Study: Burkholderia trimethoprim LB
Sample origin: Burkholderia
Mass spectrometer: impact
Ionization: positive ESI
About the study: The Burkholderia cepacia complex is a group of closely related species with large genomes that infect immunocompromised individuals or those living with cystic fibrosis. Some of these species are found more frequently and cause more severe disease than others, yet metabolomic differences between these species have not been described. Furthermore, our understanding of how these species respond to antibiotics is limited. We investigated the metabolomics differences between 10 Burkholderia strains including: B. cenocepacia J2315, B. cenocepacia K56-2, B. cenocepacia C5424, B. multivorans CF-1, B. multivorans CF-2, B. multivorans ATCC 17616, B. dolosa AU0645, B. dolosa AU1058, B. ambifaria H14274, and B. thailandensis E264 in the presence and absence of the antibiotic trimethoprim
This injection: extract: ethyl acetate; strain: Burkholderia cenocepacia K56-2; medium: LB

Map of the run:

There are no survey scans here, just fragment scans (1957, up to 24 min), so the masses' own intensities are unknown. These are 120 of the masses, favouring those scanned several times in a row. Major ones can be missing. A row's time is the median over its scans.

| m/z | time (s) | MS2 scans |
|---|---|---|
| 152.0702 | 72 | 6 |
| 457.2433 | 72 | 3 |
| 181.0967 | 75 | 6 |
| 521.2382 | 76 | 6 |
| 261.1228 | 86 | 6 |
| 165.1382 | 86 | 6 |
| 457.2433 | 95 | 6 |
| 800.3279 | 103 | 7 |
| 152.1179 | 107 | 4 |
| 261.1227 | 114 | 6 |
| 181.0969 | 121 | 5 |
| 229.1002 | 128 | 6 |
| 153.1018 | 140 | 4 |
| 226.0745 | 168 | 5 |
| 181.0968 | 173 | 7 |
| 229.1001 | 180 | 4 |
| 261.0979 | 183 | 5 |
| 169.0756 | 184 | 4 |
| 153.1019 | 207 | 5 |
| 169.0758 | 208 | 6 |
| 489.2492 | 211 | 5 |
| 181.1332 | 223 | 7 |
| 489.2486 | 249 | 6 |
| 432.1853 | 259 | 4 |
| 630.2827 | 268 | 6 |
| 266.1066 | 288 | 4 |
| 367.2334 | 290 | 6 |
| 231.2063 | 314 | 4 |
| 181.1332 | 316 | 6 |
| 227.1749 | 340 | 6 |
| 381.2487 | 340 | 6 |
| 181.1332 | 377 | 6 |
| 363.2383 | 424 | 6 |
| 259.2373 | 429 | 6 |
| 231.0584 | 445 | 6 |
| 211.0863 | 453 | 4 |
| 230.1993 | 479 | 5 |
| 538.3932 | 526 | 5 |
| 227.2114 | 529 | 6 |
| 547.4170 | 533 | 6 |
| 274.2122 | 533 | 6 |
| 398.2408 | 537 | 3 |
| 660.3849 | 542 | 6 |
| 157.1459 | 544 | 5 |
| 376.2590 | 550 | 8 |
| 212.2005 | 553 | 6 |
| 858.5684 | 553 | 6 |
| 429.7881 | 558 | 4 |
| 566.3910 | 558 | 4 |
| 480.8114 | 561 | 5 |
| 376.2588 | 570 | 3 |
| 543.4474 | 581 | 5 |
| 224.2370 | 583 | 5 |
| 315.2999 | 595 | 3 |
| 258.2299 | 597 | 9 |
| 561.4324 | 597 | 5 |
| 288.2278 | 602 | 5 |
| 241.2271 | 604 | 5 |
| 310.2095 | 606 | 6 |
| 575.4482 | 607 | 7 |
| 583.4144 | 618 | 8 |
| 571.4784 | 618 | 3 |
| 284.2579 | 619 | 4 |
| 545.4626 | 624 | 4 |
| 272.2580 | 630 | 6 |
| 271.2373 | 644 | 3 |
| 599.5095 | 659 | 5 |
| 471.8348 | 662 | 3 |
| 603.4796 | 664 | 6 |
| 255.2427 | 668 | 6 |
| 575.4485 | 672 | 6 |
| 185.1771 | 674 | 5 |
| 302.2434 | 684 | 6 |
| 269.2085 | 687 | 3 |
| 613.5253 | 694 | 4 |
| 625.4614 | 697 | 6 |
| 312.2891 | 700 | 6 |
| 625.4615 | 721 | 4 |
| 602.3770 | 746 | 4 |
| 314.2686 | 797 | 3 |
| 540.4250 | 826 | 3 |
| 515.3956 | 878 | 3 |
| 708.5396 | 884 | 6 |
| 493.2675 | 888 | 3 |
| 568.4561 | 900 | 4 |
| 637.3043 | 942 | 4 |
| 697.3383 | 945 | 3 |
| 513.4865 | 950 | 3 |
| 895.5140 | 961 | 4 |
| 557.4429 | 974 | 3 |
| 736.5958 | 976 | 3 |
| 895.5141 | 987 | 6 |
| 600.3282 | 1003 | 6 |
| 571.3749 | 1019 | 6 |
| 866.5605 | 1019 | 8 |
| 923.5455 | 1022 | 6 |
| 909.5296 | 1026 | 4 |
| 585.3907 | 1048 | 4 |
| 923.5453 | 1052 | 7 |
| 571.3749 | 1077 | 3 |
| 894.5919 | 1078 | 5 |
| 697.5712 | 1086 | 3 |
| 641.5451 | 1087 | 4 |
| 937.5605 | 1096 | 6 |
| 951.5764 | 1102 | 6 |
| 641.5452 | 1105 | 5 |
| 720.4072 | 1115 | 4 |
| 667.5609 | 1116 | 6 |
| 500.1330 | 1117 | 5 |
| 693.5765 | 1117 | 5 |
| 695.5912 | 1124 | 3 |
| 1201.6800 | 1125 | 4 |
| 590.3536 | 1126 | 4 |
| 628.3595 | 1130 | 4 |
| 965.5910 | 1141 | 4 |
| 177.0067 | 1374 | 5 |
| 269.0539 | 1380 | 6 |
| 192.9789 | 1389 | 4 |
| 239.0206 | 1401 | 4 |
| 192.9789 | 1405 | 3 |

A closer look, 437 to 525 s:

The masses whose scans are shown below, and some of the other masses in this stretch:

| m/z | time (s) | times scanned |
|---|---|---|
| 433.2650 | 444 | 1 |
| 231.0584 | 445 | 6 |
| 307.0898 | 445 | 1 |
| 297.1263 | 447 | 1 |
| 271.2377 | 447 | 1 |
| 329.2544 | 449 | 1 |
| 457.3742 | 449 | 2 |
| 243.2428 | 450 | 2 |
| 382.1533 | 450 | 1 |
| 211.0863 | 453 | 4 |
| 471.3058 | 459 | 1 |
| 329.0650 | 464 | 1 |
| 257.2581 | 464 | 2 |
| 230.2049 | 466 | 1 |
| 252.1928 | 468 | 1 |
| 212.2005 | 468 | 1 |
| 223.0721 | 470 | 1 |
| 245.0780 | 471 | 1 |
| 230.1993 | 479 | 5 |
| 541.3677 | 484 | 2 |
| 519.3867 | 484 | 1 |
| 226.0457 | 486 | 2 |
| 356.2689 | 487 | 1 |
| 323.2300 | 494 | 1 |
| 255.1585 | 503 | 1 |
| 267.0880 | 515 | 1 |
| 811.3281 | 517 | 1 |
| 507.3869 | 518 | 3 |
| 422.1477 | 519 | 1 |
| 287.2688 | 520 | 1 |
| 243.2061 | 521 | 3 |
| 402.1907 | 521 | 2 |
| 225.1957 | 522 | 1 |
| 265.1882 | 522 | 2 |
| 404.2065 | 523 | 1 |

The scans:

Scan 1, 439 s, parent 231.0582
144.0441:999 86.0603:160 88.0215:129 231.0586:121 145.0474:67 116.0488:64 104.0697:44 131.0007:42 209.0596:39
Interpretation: Tentatively 3-(4,5-dihydro-1,3-thiazole-2-carbonyl)-1H-indole, O=C(C1=NCCS1)c1c[nH]c2ccccc12 (C12H10N2OS, [M+H]+). Confidence 0.55. Class: Indoles and derivatives.
Ranked candidates for C12H10N2OS [M+H]+:
3-(4,5-dihydro-1,3-thiazole-2-carbonyl)-1H-indole, O=C(C1=NCCS1)c1c[nH]c2ccccc12, p=55%
not listed, p=45%
Assigned peaks:
231.0586: precursor
144.0441: C9H6NO+
116.0488: C8H6N+
88.0215: C3H6NS+

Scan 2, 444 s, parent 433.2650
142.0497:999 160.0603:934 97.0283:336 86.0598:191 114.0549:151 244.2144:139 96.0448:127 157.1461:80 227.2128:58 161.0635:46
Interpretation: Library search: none. Formula: undetermined. Fragments with one fitting formula: 160.0603 C6H10NO4+, 142.0497 C6H8NO3+, 114.0549 C5H8NO2+, 97.0283 C5H5O2+, 96.0448 C5H6NO+, 86.0598 C4H8NO+.

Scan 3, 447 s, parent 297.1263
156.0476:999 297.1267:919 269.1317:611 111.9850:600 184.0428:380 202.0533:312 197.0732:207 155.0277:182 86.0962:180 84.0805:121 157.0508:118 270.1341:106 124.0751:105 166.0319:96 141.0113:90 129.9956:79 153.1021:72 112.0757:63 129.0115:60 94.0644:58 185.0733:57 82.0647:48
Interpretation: C14H21N2O3S+; most likely C14H20N2O3S as [M+H]+. No structure assigned. Confidence 0.74.
Assigned peaks:
297.1267: precursor
269.1317: C13H21N2O2S+
202.0533: C8H12NO3S+
197.0732: C9H13N2OS+
185.0733: C8H13N2OS+
184.0428: C8H10NO2S+
166.0319: C8H8NOS+
156.0476: C7H10NOS+
155.0277: C6H7N2OS+
153.1021: C8H13N2O+
141.0113: C5H5N2OS+
129.9956: C4H4NO2S+
129.0115: C4H5N2OS+
124.0751: C7H10NO+
112.0757: C6H10NO+
111.9850: C4H2NOS+
94.0644: C6H8N+
86.0962: C5H12N+
84.0805: C5H10N+
82.0647: C5H8N+

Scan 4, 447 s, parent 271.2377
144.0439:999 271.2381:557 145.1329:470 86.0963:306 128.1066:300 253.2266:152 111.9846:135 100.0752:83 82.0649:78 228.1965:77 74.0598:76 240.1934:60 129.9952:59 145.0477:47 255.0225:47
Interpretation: C15H31N2O2+; most likely C15H30N2O2 as [M+H]+. No structure assigned. Confidence 0.96.
Ranked candidates for C15H30N2O2 [M+H]+:
CCCCCCCC(=O)NCCCCCNC(C)=O (in silico), p=20%
not listed, p=80%
Assigned peaks:
271.2381: precursor
253.2266: C15H29N2O+
228.1965: C13H26NO2+
145.1329: C7H17N2O+
128.1066: C7H14NO+
100.0752: C5H10NO+
86.0963: C5H12N+
82.0649: C5H8N+
74.0598: C3H8NO+

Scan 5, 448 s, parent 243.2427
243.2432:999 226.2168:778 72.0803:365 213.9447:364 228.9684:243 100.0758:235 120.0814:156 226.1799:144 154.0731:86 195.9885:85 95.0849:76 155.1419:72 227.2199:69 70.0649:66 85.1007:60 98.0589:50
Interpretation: C14H31N2O+; most likely C14H30N2O as [M+H]+. No structure assigned. Confidence 0.97.
Assigned peaks:
243.2432: precursor
226.2168: C14H28NO+
100.0758: C5H10NO+
95.0849: C7H11+
85.1007: C6H13+
72.0803: C4H10N+
70.0649: C4H8N+

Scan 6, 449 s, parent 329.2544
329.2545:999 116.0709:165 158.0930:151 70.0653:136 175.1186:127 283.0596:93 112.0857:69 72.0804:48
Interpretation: C16H33N4O3+; most likely C16H32N4O3 as [M+H]+. No structure assigned. Confidence 0.97. Class: Carboxylic acids and derivatives.
Ranked candidates for C16H32N4O3 [M+H]+:
CCCCCCCCCC(=O)OC(=O)C(N)CCCN=C(N)N, p=10%
not listed, p=90%
Assigned peaks:
329.2545: precursor
175.1186: C6H15N4O2+
158.0930: C6H12N3O2+
116.0709: C5H10NO2+
72.0804: C4H10N+
70.0653: C4H8N+

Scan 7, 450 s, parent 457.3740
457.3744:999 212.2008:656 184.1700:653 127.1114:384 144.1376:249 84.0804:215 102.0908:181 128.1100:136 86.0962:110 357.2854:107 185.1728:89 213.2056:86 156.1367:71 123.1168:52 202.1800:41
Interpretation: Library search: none. Candidate ion formulas, none certain: C24H49N4O4+, score 0.70. If right, neutral C24H48N4O4, [M+H]+. Assuming C24H49N4O4+: assigned ions: 357.2854 C18H37N4O3+, 212.2008 C13H26NO+, 202.1800 C11H24NO2+, 184.1700 C11H22NO+, 144.1376 C8H18NO+, 127.1114 C8H15O+, 123.1168 C9H15+, 102.0908 C5H12NO+, 86.0962 C5H12N+, 84.0804 C5H10N+.

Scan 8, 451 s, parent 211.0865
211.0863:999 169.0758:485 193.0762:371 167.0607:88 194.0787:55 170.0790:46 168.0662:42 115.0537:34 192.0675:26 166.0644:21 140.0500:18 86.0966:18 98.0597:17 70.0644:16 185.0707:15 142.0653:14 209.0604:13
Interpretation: C13H10N2O, seen as [M+H]+. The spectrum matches 1-acetyl beta carboline, CC(=O)c1nccc2c1[nH]c1ccccc12 (MSI level 2). Compound class: Alkaloids and derivatives > Harmala alkaloids.
Assigned peaks:
211.0863: precursor
193.0762: C13H9N2+
185.0707: C11H9N2O+
169.0758: C11H9N2+
167.0607: C11H7N2+
166.0644: C12H8N+

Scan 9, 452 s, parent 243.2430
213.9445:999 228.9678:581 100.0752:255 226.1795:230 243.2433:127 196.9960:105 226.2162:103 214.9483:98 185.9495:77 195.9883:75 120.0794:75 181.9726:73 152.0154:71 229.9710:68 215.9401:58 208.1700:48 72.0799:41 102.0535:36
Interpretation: Ion formula C14H31N2O+; adduct and structure open. A better scan would help confirm this. Much of the strong signal is not assigned to this ion.

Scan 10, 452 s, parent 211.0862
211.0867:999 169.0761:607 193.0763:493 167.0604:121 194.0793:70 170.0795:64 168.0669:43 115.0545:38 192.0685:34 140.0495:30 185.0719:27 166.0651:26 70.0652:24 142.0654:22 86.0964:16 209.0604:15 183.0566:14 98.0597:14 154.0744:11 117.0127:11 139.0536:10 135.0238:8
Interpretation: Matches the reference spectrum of 1-acetyl beta carboline. Formula C13H10N2O, ion [M+H]+, structure CC(=O)c1nccc2c1[nH]c1ccccc12. Compound class: Harmala alkaloids.
Assigned peaks:
211.0867: precursor
193.0763: C13H9N2+
169.0761: C11H9N2+
167.0604: C11H7N2+
166.0651: C12H8N+

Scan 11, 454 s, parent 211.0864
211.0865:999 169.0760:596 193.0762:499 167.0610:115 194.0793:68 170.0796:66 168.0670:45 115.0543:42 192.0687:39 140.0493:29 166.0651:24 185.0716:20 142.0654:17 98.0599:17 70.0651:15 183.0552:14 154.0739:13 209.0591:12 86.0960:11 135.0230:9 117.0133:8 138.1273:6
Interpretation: Level 2: 1-acetyl beta carboline | C13H10N2O | [M+H]+ | CC(=O)c1nccc2c1[nH]c1ccccc12.
Assigned peaks:
211.0865: precursor
193.0762: C13H9N2+
185.0716: C11H9N2O+
169.0760: C11H9N2+
167.0610: C11H7N2+
166.0651: C12H8N+

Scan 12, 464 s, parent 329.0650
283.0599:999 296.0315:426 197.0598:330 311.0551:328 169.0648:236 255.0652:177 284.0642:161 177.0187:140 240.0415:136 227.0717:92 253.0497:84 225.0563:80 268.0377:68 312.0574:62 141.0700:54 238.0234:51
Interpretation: Ion formula C17H13O7+; adduct and structure open. Confidence 1.00.
Assigned peaks:
311.0551: C17H11O6+
283.0599: C16H11O5+
255.0652: C15H11O4+
253.0497: C15H9O4+
240.0415: C14H8O4+•
197.0598: C13H9O2+
177.0187: C9H5O4+
169.0648: C12H9O+
141.0700: C11H9+

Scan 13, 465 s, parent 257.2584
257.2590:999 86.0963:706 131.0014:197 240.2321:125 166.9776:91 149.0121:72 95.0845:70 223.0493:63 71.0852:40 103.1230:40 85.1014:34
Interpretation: C15H33N2O+; most likely C15H32N2O as [M+H]+. No structure assigned. Confidence 0.95. Class: Fatty Acyls.
Ranked candidates for C15H32N2O [M+H]+:
N-(5-aminopentyl)decanamide, CCCCCCCCCC(=O)NCCCCCN (in silico), p=18%
not listed, p=82%
Assigned peaks:
257.2590: precursor
240.2321: C15H30NO+
103.1230: C5H15N2+
95.0845: C7H11+
86.0963: C5H12N+
85.1014: C6H13+
71.0852: C5H11+

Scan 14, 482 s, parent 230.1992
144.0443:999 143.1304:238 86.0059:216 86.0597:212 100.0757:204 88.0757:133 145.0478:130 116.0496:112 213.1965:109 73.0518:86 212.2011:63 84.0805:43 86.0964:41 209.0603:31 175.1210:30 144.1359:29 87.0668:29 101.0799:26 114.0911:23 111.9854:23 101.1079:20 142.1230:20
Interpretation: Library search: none. Formula: undetermined.

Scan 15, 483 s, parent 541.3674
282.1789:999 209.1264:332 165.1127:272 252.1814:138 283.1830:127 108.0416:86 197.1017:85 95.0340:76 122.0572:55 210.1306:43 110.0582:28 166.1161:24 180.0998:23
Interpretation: Tentative composition C24H50N6NaO6+. Confidence 0.66.
Assigned peaks:
282.1789: C12H25N3NaO3+
252.1814: C12H22N5O+
209.1264: C9H18N2NaO2+
122.0572: C5H9NNaO+
108.0416: C4H7NNaO+
95.0340: C2H7O4+

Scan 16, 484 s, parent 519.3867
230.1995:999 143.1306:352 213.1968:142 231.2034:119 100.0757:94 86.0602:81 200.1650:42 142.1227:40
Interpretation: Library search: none. Formula: undetermined. Fragments with one fitting formula: 100.0757 C5H10NO+, 86.0602 C4H8NO+.

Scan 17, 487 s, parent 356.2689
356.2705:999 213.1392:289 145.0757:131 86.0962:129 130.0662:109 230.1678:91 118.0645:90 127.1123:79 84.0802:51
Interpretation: Tentative composition C22H34N3O+. Confidence 0.65.
Ranked candidates:
CCCCCCCC(=O)N1Cc2ccccc2C(C2=C(C)N(C)NC2)C1 as [M+H]+, p=11%
CCCCCCOc1c(OC)cc(NC(C)CCCN)c2nccc(C)c12 as [M+H-H2O]+, p=4%
not listed, p=85%
Assigned peaks:
356.2705: precursor
213.1392: C14H17N2+
145.0757: C9H9N2+
127.1123: C8H15O+
118.0645: C8H8N+
86.0962: C5H12N+
84.0802: C5H10N+

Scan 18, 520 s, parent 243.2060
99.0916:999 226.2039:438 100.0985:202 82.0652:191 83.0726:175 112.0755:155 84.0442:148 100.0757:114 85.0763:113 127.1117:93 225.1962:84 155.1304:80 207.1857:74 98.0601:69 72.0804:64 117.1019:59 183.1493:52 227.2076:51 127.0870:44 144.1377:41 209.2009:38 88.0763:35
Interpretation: Tentative composition C13H27N2O2+. Confidence 0.75.
Assigned peaks:
225.1962: C13H25N2O+
207.1857: C13H23N2+
183.1493: C10H19N2O+
144.1377: C8H18NO+
127.1117: C8H15O+
127.0870: C6H11N2O+
117.1019: C5H13N2O+
112.0755: C6H10NO+
100.0757: C5H10NO+
99.0916: C5H11N2+
98.0601: C5H8NO+
85.0763: C4H9N2+
84.0442: C4H6NO+
82.0652: C5H8N+
72.0804: C4H10N+

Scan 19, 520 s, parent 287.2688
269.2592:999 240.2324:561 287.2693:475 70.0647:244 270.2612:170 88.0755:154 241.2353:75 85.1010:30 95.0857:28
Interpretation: C16H35N2O2+; most likely C16H34N2O2 as [M+H]+. No structure assigned. Confidence 0.93.
Ranked candidates for C16H34N2O2 [M+H]+:
N-[3-[hydroxy(methyl)amino]propyl]dodecanamide, CCCCCCCCCCCC(=O)NCCCN(C)O, p=11%
not listed, p=89%
Assigned peaks:
287.2693: precursor
269.2592: C16H33N2O+
240.2324: C15H30NO+
88.0755: C4H10NO+
70.0647: C4H8N+

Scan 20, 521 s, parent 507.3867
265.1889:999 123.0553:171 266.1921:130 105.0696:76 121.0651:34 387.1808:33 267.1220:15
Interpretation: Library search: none. Formula: undetermined. Fragments with one fitting formula: 123.0553 C6H7N2O+, 105.0696 C8H9+.

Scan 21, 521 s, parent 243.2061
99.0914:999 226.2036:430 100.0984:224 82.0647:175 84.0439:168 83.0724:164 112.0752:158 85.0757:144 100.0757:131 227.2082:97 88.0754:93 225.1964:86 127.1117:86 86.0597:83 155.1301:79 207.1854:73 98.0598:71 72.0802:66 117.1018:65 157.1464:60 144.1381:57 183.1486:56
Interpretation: Tentative composition C13H27N2O2+. Confidence 0.75.
Assigned peaks:
225.1964: C13H25N2O+
207.1854: C13H23N2+
183.1486: C10H19N2O+
144.1381: C8H18NO+
127.1117: C8H15O+
117.1018: C5H13N2O+
112.0752: C6H10NO+
100.0757: C5H10NO+
99.0914: C5H11N2+
98.0598: C5H8NO+
88.0754: C4H10NO+
86.0597: C4H8NO+
85.0757: C4H9N2+
84.0439: C4H6NO+
82.0647: C5H8N+
72.0802: C4H10N+

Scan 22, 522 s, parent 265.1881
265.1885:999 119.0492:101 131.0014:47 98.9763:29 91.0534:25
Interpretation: Tentative composition C13H26N2NaO2+. Another ion of the same compound would help confirm this. Confidence 0.74.
Assigned peaks:
265.1885: precursor
119.0492: C8H7O+
91.0534: C7H7+

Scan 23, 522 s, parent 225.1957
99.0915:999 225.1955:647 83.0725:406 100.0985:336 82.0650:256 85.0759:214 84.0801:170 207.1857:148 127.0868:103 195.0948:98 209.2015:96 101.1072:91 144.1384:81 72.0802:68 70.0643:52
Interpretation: Ion formula C13H25N2O+; adduct and structure open. Confidence 0.98.
Assigned peaks:
225.1955: precursor
207.1857: C13H23N2+
144.1384: C8H18NO+
127.0868: C6H11N2O+
101.1072: C5H13N2+
99.0915: C5H11N2+
85.0759: C4H9N2+
84.0801: C5H10N+
82.0650: C5H8N+
72.0802: C4H10N+
70.0643: C4H8N+

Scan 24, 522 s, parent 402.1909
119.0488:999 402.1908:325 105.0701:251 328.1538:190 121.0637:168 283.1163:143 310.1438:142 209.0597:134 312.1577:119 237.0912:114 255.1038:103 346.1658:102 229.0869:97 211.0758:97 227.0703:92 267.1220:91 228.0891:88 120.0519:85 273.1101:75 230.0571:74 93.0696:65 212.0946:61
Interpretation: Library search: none. Formula: undetermined. Fragments with one fitting formula: 105.0701 C8H9+, 93.0696 C7H9+.

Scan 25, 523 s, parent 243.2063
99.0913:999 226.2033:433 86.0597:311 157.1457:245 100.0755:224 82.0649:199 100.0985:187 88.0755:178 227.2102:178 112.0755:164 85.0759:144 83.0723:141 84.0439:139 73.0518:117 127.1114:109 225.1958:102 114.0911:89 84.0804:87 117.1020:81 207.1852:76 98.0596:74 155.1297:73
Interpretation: Ion formula C13H27N2O2+; adduct and structure open. Another ion of the same compound would help confirm this. Confidence 0.96.
Assigned peaks:
225.1958: C13H25N2O+
207.1852: C13H23N2+
127.1114: C8H15O+
117.1020: C5H13N2O+
114.0911: C6H12NO+
112.0755: C6H10NO+
100.0755: C5H10NO+
99.0913: C5H11N2+
98.0596: C5H8NO+
88.0755: C4H10NO+
86.0597: C4H8NO+
85.0759: C4H9N2+
84.0804: C5H10N+
84.0439: C4H6NO+
82.0649: C5H8N+

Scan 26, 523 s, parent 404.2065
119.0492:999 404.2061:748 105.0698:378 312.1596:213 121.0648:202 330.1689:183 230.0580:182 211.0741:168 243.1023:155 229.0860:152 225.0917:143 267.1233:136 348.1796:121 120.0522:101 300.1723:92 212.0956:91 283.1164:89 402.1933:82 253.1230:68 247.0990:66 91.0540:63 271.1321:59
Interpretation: Tentative composition C22H30NO6+. Confidence 0.55.
Assigned peaks:
404.2061: precursor
348.1796: C19H26NO5+
330.1689: C19H24NO4+
312.1596: C19H22NO3+
271.1321: C17H19O3+
267.1233: C14H19O5+
253.1230: C17H17O2+
243.1023: C15H15O3+
230.0580: C13H10O4+•
229.0860: C14H13O3+
225.0917: C15H13O2+
121.0648: C8H9O+
119.0492: C8H7O+
105.0698: C8H9+
91.0540: C7H7+

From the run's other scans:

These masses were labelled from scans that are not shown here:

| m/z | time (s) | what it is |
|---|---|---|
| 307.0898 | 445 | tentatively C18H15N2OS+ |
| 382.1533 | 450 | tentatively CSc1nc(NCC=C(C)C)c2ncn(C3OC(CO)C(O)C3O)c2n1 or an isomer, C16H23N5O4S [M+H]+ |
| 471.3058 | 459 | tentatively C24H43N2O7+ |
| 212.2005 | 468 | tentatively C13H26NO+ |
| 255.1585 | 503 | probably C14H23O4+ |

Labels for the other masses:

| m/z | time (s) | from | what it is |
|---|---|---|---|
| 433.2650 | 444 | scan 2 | unknown |
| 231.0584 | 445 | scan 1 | tentatively 3-(4,5-dihydro-1,3-thiazole-2-carbonyl)-1H-indole, C12H10N2OS [M+H]+ |
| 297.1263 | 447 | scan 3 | probably C14H20N2O3S [M+H]+ |
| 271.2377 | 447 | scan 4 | probably C15H30N2O2 [M+H]+ |
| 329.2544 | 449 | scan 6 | probably C16H32N4O3 [M+H]+ |
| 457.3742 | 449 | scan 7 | unknown |
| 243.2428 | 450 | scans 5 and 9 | probably C14H30N2O [M+H]+ |
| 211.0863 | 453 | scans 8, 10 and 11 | putatively 1-acetyl beta carboline, C13H10N2O [M+H]+ |
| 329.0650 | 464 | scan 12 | C17H13O7+ |
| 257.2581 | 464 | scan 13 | probably C15H32N2O [M+H]+ |
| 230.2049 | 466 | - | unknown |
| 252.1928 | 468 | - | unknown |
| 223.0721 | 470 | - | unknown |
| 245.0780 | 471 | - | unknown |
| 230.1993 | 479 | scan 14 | unknown |
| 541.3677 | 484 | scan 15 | tentatively C24H50N6NaO6+ |
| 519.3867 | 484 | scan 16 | unknown |
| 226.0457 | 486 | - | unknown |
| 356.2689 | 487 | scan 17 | tentatively C22H34N3O+ |
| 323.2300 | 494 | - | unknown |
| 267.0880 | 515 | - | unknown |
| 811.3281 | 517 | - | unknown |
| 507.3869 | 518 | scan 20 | unknown |
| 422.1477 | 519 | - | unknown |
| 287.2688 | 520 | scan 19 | probably C16H34N2O2 [M+H]+ |
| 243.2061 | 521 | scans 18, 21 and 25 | tentatively C13H27N2O2+ |
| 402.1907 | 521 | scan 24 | unknown |
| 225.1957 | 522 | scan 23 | C13H25N2O+ |
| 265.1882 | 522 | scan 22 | tentatively C13H26N2NaO2+ |
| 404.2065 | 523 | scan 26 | tentatively C22H30NO6+ |